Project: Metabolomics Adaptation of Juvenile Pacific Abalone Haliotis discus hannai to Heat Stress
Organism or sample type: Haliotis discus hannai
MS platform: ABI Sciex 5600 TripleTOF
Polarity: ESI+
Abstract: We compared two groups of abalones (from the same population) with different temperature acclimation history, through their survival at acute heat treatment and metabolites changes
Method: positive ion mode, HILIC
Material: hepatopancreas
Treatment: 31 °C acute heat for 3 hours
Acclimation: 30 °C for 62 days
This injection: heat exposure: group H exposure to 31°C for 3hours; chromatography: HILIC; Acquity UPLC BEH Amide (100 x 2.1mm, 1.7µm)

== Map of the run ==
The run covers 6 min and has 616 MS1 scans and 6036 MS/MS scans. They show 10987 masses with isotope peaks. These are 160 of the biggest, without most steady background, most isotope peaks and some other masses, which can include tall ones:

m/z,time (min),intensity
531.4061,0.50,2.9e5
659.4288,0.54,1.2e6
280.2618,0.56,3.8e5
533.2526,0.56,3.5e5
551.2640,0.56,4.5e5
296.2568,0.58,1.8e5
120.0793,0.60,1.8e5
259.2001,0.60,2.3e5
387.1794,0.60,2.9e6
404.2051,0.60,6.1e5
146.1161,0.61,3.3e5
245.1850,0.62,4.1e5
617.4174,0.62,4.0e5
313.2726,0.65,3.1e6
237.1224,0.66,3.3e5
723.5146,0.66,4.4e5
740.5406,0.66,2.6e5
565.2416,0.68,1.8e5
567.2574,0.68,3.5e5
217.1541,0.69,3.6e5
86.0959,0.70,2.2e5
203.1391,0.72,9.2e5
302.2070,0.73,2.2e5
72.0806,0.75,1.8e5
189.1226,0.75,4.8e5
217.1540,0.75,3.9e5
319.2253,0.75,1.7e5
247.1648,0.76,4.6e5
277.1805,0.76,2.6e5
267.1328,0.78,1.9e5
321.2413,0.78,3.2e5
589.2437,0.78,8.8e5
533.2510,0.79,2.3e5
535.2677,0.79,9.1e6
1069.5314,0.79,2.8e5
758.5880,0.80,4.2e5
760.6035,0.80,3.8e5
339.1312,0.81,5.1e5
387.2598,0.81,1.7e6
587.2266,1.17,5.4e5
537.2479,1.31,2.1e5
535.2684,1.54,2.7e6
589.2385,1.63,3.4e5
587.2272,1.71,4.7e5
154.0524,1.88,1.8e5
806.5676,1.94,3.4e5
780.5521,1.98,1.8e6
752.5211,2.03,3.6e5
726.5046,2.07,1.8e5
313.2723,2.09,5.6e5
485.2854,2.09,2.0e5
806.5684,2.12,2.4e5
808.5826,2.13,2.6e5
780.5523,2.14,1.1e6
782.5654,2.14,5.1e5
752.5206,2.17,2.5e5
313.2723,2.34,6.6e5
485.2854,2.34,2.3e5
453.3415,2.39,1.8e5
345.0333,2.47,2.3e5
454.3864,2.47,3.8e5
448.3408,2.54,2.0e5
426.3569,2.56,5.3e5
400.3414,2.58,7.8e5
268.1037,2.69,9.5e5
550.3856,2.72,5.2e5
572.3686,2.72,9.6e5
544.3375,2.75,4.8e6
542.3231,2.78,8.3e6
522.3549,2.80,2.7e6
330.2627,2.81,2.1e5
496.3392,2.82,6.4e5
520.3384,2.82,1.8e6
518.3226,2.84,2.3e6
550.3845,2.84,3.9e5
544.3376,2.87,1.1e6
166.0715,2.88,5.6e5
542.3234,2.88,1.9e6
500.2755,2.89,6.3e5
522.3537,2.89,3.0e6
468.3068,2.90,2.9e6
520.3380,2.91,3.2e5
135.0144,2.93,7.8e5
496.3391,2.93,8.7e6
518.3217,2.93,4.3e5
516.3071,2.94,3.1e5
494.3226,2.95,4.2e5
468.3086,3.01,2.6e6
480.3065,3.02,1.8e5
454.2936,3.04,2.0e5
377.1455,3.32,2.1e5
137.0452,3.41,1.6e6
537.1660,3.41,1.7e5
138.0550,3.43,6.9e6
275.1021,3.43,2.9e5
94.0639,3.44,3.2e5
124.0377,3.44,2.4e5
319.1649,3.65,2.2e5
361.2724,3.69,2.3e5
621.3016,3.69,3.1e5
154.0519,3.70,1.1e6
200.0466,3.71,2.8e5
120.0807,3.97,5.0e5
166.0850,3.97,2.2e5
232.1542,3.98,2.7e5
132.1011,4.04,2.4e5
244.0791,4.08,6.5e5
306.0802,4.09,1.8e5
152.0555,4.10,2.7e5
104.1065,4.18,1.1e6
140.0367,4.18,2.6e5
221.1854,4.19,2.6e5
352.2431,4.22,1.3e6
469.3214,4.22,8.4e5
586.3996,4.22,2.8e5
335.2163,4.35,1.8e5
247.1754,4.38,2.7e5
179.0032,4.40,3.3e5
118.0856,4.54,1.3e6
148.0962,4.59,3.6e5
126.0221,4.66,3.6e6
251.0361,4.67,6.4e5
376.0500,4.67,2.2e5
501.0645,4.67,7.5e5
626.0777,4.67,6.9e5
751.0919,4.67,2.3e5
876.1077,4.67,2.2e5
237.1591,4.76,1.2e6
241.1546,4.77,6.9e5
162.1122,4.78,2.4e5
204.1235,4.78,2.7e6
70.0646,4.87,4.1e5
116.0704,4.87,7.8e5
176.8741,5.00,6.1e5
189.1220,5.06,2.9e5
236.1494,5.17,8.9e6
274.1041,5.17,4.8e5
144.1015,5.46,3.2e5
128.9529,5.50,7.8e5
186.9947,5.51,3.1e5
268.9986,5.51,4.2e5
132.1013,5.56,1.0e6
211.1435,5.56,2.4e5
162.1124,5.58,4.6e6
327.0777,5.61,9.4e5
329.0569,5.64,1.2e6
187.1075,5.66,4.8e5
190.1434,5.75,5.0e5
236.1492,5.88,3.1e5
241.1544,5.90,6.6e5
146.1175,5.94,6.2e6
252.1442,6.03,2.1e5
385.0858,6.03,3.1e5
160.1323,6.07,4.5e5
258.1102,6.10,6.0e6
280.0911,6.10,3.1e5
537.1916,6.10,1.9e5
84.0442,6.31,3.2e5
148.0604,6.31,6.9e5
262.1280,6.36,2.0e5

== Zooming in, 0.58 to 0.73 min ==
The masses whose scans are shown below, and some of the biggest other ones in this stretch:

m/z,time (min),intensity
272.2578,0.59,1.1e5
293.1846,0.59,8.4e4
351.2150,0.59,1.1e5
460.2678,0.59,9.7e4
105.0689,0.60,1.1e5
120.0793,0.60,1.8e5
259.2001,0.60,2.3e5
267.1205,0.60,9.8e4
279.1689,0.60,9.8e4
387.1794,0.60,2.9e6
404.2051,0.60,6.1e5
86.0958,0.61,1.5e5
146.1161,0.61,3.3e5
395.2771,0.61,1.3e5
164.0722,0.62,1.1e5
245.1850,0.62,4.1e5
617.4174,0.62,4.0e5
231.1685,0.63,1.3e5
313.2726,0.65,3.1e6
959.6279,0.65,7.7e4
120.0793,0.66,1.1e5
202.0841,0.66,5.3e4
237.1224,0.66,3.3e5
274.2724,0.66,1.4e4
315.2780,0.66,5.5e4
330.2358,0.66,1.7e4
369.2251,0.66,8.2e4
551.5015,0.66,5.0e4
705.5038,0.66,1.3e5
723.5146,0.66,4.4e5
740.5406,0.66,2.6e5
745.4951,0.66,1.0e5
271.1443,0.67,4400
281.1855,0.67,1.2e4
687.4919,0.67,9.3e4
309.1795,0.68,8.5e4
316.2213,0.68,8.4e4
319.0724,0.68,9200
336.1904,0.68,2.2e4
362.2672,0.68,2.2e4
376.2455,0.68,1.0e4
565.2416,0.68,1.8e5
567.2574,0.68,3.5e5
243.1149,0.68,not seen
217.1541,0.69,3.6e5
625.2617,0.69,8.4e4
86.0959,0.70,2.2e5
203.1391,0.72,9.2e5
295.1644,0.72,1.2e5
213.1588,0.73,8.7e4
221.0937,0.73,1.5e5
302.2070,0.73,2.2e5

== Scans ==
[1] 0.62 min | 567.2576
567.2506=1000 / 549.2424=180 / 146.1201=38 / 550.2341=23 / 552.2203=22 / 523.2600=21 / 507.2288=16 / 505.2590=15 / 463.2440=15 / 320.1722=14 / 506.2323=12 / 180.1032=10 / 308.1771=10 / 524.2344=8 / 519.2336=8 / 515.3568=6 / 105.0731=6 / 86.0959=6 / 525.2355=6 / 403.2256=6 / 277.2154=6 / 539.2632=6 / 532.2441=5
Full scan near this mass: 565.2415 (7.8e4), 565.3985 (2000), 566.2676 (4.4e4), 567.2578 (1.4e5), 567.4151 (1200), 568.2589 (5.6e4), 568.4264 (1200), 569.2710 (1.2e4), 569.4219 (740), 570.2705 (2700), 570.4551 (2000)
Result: Precursor loses NH3 to 550.2341. Low-mass fragments fit 146.1201 C7H16NO2+.

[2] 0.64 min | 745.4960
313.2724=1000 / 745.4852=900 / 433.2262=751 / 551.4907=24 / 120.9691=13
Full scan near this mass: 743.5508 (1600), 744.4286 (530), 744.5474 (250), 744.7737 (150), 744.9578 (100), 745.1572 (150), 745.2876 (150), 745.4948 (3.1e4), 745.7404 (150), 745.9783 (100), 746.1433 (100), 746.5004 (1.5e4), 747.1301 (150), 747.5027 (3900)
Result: Best ion formula, uncertain: C38H75NaO10P+.

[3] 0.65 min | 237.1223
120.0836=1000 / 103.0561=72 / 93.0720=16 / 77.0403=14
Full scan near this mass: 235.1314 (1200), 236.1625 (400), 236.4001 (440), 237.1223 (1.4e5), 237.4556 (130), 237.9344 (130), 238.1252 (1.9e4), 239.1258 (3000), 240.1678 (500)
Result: Best ion formula, uncertain: C12H17N2O3+. This spectrum alone may not be enough to confirm it. Much of the strong signal is not assigned to this ion.

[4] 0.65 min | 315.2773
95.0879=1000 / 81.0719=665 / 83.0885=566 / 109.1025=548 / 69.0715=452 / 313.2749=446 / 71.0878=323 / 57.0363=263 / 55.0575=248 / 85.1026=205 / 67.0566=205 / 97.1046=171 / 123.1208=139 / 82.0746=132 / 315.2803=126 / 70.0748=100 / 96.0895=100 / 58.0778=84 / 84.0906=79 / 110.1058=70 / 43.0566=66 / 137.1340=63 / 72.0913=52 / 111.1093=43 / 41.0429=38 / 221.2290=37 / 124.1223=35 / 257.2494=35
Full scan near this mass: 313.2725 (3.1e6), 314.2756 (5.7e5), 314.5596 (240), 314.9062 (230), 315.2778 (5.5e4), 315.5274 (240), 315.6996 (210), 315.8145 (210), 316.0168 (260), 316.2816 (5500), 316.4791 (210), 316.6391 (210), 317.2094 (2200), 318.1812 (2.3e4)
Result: Low-mass fragments fit 137.1340 C10H17+, 109.1025 C8H13+, 85.1026 C6H13+, 81.0719 C6H9+, 69.0715 C5H9+.

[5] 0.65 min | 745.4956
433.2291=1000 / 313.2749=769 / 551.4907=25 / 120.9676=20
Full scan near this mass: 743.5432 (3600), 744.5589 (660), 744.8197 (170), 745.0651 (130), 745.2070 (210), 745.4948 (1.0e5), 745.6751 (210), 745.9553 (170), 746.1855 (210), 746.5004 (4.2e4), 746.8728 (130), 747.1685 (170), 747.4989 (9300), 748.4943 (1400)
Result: Best ion formula, uncertain: C38H75NaO10P+.

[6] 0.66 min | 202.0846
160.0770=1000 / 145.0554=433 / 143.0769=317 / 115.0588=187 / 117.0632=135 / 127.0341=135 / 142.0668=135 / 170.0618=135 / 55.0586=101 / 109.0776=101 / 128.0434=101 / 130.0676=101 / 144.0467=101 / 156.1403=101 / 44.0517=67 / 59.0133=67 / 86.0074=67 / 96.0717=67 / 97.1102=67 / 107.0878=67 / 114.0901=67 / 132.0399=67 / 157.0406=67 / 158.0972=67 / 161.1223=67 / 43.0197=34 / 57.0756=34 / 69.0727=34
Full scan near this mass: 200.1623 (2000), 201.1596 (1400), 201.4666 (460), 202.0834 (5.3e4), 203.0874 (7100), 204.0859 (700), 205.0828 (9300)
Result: Best ion formula, uncertain: C10H13NNaO2+. This ion alone may not settle the call.

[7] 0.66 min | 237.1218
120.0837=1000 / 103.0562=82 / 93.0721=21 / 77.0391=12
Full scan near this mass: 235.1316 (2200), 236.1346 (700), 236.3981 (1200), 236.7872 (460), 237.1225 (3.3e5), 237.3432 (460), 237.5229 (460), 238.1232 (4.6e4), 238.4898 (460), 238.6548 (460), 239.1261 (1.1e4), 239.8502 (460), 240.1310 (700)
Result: Best ion formula, uncertain: C12H17N2O3+. This ion alone may not settle the call. Much of the strong signal is not assigned to this ion.

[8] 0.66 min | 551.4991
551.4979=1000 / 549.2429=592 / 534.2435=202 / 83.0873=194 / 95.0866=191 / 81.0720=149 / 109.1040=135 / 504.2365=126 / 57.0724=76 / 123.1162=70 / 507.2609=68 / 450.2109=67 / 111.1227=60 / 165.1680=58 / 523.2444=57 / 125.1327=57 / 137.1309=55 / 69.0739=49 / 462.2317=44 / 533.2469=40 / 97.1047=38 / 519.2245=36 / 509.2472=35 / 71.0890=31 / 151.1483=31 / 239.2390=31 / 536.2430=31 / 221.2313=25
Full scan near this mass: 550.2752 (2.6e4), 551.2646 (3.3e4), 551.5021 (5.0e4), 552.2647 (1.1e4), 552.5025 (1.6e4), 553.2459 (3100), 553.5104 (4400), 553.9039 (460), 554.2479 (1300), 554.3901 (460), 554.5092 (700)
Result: Low-mass fragments fit 125.1327 C9H17+, 95.0866 C7H11+, 83.0873 C6H11+, 81.0720 C6H9+.

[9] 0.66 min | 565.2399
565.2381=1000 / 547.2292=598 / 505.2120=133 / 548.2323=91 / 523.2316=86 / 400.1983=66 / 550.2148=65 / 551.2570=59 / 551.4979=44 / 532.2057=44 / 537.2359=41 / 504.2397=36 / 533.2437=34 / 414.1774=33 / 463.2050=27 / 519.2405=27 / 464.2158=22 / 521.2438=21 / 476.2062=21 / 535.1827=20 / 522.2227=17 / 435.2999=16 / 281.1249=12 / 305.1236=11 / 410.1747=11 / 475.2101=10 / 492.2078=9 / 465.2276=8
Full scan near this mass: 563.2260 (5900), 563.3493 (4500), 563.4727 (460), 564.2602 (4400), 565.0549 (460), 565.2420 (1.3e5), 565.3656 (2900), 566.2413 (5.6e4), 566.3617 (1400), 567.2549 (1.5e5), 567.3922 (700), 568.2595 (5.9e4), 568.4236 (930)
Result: Formula candidates: C27H37N2O11+ 0.11. Precursor loses C2H2O to 523.2316.

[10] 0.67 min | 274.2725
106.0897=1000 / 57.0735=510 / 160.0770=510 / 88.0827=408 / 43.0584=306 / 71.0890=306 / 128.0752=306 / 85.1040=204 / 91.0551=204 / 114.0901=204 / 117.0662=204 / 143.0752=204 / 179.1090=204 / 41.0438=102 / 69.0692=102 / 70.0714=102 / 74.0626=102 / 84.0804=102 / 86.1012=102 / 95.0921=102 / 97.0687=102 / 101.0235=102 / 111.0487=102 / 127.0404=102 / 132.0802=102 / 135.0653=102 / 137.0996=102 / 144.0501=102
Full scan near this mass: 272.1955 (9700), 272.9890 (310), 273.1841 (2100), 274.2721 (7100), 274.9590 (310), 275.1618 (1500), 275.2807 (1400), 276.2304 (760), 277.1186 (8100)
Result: Low-mass fragments fit 69.0692 C5H9+.

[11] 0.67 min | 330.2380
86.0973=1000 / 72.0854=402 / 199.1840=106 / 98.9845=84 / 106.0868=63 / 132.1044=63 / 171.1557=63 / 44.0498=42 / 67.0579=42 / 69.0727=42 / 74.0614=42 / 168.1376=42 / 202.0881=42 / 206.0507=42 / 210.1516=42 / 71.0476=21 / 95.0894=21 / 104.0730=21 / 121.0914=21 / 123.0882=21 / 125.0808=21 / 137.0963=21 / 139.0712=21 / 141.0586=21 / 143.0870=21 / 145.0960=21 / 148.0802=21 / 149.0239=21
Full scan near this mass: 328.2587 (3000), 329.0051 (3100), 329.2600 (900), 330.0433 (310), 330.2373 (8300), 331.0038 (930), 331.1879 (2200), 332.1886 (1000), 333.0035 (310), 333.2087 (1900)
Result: C16H32N3O4+; most likely C16H31N3O4 as [M+H]+. No structure assigned.
Peak assignments:
  44.0498 = C2H6N+
  74.0614 = C3H8NO+
  86.0973 = C5H12N+
  106.0868 = C4H12NO2+
  132.1044 = C6H14NO2+
  199.1840 = C11H23N2O+
  210.1516 = C12H20NO2+
Structure candidates for C16H31N3O4 [M+H]+, most likely first:
  Leu-Val-Val, CC(C)CC(N)C(=O)NC(C(=O)NC(C(=O)O)C(C)C)C(C)C, p=0.31
  Val-Ile-Val, CCC(C)C(NC(=O)C(N)C(C)C)C(=O)NC(C(=O)O)C(C)C, p=0.08
  Ile-Val-Val, CCC(C)C(N)C(=O)NC(C(=O)NC(C(=O)O)C(C)C)C(C)C, p=0.07
  not listed, p=0.54

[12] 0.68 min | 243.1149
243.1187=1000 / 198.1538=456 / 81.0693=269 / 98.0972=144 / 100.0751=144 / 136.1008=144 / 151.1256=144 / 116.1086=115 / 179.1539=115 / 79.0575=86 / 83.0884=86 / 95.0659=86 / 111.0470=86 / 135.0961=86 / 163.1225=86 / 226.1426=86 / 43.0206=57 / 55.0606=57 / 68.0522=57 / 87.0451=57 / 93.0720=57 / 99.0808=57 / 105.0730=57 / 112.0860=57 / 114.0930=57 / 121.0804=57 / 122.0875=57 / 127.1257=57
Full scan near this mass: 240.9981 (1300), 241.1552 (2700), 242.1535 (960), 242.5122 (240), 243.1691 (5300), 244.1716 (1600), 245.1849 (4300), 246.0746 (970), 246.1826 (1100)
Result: Low-mass fragments fit 151.1256 C9H15N2+, 98.0972 C6H12N+, 93.0720 C7H9+, 87.0451 C4H7O2+.

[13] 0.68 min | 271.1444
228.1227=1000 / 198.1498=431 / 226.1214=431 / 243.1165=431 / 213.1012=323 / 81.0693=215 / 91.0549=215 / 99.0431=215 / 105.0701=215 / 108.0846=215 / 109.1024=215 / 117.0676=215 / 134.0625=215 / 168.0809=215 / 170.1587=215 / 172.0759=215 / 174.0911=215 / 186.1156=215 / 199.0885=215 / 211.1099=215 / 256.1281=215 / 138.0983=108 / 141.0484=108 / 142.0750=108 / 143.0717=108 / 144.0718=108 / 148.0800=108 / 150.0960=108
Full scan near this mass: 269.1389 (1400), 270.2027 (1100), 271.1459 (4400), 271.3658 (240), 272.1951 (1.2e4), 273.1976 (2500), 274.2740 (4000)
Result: Precursor loses C2H4 to 243.1165. Low-mass fragments fit 109.1024 C8H13+.

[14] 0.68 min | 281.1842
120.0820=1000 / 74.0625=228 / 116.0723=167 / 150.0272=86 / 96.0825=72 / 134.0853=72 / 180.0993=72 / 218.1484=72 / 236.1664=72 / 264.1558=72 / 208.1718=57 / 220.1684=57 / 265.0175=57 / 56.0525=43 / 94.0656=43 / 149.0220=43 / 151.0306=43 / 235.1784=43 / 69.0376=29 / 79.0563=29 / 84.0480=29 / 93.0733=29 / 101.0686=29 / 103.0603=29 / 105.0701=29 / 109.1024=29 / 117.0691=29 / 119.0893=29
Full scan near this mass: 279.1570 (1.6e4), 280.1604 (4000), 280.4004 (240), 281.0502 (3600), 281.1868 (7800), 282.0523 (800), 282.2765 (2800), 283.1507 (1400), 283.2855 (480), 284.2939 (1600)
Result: Best ion formula, uncertain: C15H25N2O3+.
Peak assignments:
  94.0656 = C6H8N+
  96.0825 = C6H10N+
  116.0723 = C5H10NO2+
  120.0820 = C8H10N+
  208.1718 = C13H22NO+ loss of C2H3NO2
  236.1664 = C14H22NO2+ loss of CH3NO

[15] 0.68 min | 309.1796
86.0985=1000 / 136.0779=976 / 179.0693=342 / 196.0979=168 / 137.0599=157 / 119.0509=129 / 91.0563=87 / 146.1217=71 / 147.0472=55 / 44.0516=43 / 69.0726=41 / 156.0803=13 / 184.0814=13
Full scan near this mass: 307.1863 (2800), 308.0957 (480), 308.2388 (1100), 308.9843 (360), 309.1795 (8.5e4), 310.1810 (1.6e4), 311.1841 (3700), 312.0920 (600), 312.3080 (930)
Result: C16H25N2O4+; most likely C16H24N2O4 as [M+H]+. No structure assigned. Likely class: Carboxylic acids and derivatives.
Peak assignments:
  86.0985 = C5H12N+
  91.0563 = C7H7+
  119.0509 = C8H7O+
  136.0779 = C8H10NO+
  137.0599 = C8H9O2+
  196.0979 = C10H14NO3+

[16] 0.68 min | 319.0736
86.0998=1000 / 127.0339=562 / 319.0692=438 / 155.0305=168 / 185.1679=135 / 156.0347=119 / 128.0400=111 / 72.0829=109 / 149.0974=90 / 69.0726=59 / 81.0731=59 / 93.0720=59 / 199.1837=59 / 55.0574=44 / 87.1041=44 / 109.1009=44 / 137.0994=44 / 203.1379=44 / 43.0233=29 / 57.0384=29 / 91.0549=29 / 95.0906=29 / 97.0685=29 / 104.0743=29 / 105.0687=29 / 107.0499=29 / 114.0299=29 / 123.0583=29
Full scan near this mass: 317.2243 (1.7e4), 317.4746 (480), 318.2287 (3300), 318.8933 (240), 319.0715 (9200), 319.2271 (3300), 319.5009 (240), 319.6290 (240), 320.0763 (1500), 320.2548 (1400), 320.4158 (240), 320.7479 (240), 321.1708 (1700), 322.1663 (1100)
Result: Low-mass fragments fit 93.0720 C7H9+, 72.0829 C4H10N+.

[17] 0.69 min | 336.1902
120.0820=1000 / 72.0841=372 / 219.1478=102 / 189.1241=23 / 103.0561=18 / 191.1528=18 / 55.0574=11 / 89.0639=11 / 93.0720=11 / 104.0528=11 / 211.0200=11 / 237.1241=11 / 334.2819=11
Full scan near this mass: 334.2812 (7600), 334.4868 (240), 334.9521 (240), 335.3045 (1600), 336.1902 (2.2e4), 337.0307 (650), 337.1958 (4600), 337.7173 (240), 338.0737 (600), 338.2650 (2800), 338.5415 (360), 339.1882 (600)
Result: C17H26N3O4+; most likely C17H25N3O4 as [M+H]+. No structure assigned.
Peak assignments:
  120.0820 = C8H10N+

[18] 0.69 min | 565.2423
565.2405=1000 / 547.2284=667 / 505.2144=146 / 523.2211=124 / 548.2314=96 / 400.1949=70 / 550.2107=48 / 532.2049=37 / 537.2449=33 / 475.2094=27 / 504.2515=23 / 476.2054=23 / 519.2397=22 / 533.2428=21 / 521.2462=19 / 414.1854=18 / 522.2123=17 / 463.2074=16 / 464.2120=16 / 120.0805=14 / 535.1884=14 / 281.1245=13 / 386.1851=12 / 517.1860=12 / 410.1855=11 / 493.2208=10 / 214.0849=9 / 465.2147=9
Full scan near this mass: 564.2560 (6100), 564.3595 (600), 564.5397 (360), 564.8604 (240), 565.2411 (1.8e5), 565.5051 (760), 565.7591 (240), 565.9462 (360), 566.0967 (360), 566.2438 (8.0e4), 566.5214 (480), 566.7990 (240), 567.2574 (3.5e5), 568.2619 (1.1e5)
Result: Formula candidates: C27H37N2O11+ 0.14.

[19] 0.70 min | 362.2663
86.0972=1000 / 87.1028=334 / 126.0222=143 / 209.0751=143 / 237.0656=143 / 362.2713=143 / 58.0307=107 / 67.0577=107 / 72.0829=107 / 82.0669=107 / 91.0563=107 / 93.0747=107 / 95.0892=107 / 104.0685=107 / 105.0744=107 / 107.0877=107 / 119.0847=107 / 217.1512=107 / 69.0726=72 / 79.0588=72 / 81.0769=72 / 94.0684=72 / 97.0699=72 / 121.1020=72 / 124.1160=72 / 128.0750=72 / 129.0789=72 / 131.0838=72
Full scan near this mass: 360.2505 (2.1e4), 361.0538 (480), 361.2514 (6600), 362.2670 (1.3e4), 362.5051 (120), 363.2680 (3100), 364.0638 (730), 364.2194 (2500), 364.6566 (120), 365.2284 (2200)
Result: Best ion formula, uncertain: C22H36NO3+. This ion alone may not settle the call.
Peak assignments:
  58.0307 = C2H4NO+
  72.0829 = C4H10N+
  82.0669 = C5H8N+
  86.0972 = C5H12N+
  91.0563 = C7H7+
  107.0877 = C8H11+
  121.1020 = C9H13+
  362.2713 = C22H36NO3+ (precursor)

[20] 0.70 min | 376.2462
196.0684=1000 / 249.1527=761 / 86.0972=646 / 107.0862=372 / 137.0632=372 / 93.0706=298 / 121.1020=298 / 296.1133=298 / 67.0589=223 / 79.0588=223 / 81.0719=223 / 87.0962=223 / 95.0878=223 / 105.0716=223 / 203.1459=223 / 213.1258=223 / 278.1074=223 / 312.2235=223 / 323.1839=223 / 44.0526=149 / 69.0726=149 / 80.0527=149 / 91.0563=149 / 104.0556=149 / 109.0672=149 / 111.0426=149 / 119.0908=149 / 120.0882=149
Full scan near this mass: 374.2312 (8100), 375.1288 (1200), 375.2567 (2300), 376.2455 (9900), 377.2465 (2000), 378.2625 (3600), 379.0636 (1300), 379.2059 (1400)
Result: Low-mass fragments fit 109.0672 C7H9O+, 105.0716 C8H9+, 95.0878 C7H11+, 93.0706 C7H9+, 86.0972 C5H12N+, 81.0719 C6H9+.

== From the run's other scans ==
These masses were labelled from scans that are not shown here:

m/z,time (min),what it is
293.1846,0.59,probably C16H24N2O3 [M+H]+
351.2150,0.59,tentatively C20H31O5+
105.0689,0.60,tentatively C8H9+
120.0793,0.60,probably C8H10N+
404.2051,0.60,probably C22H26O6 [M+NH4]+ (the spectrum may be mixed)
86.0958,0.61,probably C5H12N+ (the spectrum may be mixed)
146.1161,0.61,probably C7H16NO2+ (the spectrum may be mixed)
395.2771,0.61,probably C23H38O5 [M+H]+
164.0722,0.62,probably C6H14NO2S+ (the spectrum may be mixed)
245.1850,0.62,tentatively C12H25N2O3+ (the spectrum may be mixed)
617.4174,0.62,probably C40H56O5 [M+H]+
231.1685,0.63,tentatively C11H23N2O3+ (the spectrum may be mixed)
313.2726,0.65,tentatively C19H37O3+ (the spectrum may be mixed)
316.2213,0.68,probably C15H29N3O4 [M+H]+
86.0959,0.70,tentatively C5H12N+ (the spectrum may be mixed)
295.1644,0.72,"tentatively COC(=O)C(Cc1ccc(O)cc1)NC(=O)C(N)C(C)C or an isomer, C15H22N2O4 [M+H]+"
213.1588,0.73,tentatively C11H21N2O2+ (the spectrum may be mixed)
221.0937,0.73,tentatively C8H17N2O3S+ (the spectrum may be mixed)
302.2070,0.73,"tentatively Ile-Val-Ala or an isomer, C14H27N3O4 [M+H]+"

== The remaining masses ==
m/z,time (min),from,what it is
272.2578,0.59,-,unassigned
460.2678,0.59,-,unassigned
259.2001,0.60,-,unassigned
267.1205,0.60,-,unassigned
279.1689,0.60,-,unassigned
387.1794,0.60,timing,probably [M+H]+ of the molecule that gives 404.2051 (C22H26O6)
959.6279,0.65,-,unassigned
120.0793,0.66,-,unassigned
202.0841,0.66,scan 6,tentatively C10H13NNaO2+
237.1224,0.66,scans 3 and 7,tentatively C12H17N2O3+ (the spectrum may be mixed)
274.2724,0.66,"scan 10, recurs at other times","unassigned (perhaps background, or a peak's tail)"
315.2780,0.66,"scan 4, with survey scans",probably an isotope peak of 313.2726
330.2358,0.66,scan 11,probably C16H31N3O4 [M+H]+
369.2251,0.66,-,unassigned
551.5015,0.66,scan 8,unassigned
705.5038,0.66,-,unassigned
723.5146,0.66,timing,probably [M+H]+ of the molecule that gives 745.4951 (tentatively C38H75O10P)
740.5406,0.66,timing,probably [M+NH4]+ of the molecule that gives 745.4951 (tentatively C38H75O10P)
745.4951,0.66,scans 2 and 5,"tentatively C38H75NaO10P+, which with 723.5146 and 740.5406 fits [M+Na]+ of C38H75O10P"
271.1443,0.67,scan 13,unassigned
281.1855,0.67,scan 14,tentatively C15H25N2O3+
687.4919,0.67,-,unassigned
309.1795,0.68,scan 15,probably C16H24N2O4 [M+H]+
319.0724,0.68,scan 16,unassigned
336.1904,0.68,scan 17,probably C17H25N3O4 [M+H]+
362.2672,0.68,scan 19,tentatively C22H36NO3+
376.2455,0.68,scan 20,unassigned
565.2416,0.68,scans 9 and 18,unassigned
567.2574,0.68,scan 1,unassigned
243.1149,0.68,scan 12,unassigned
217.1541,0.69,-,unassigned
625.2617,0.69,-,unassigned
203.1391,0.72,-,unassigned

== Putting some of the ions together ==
- At 0.60 min, 2 masses probably come from one molecule, C22H26O6: 404.2051 [M+NH4]+ and 387.1794 [M+H]+.
- At 0.66 min, 3 masses probably come from one molecule, C38H75O10P: 745.4951 [M+Na]+, 723.5146 [M+H]+ and 740.5406 [M+NH4]+.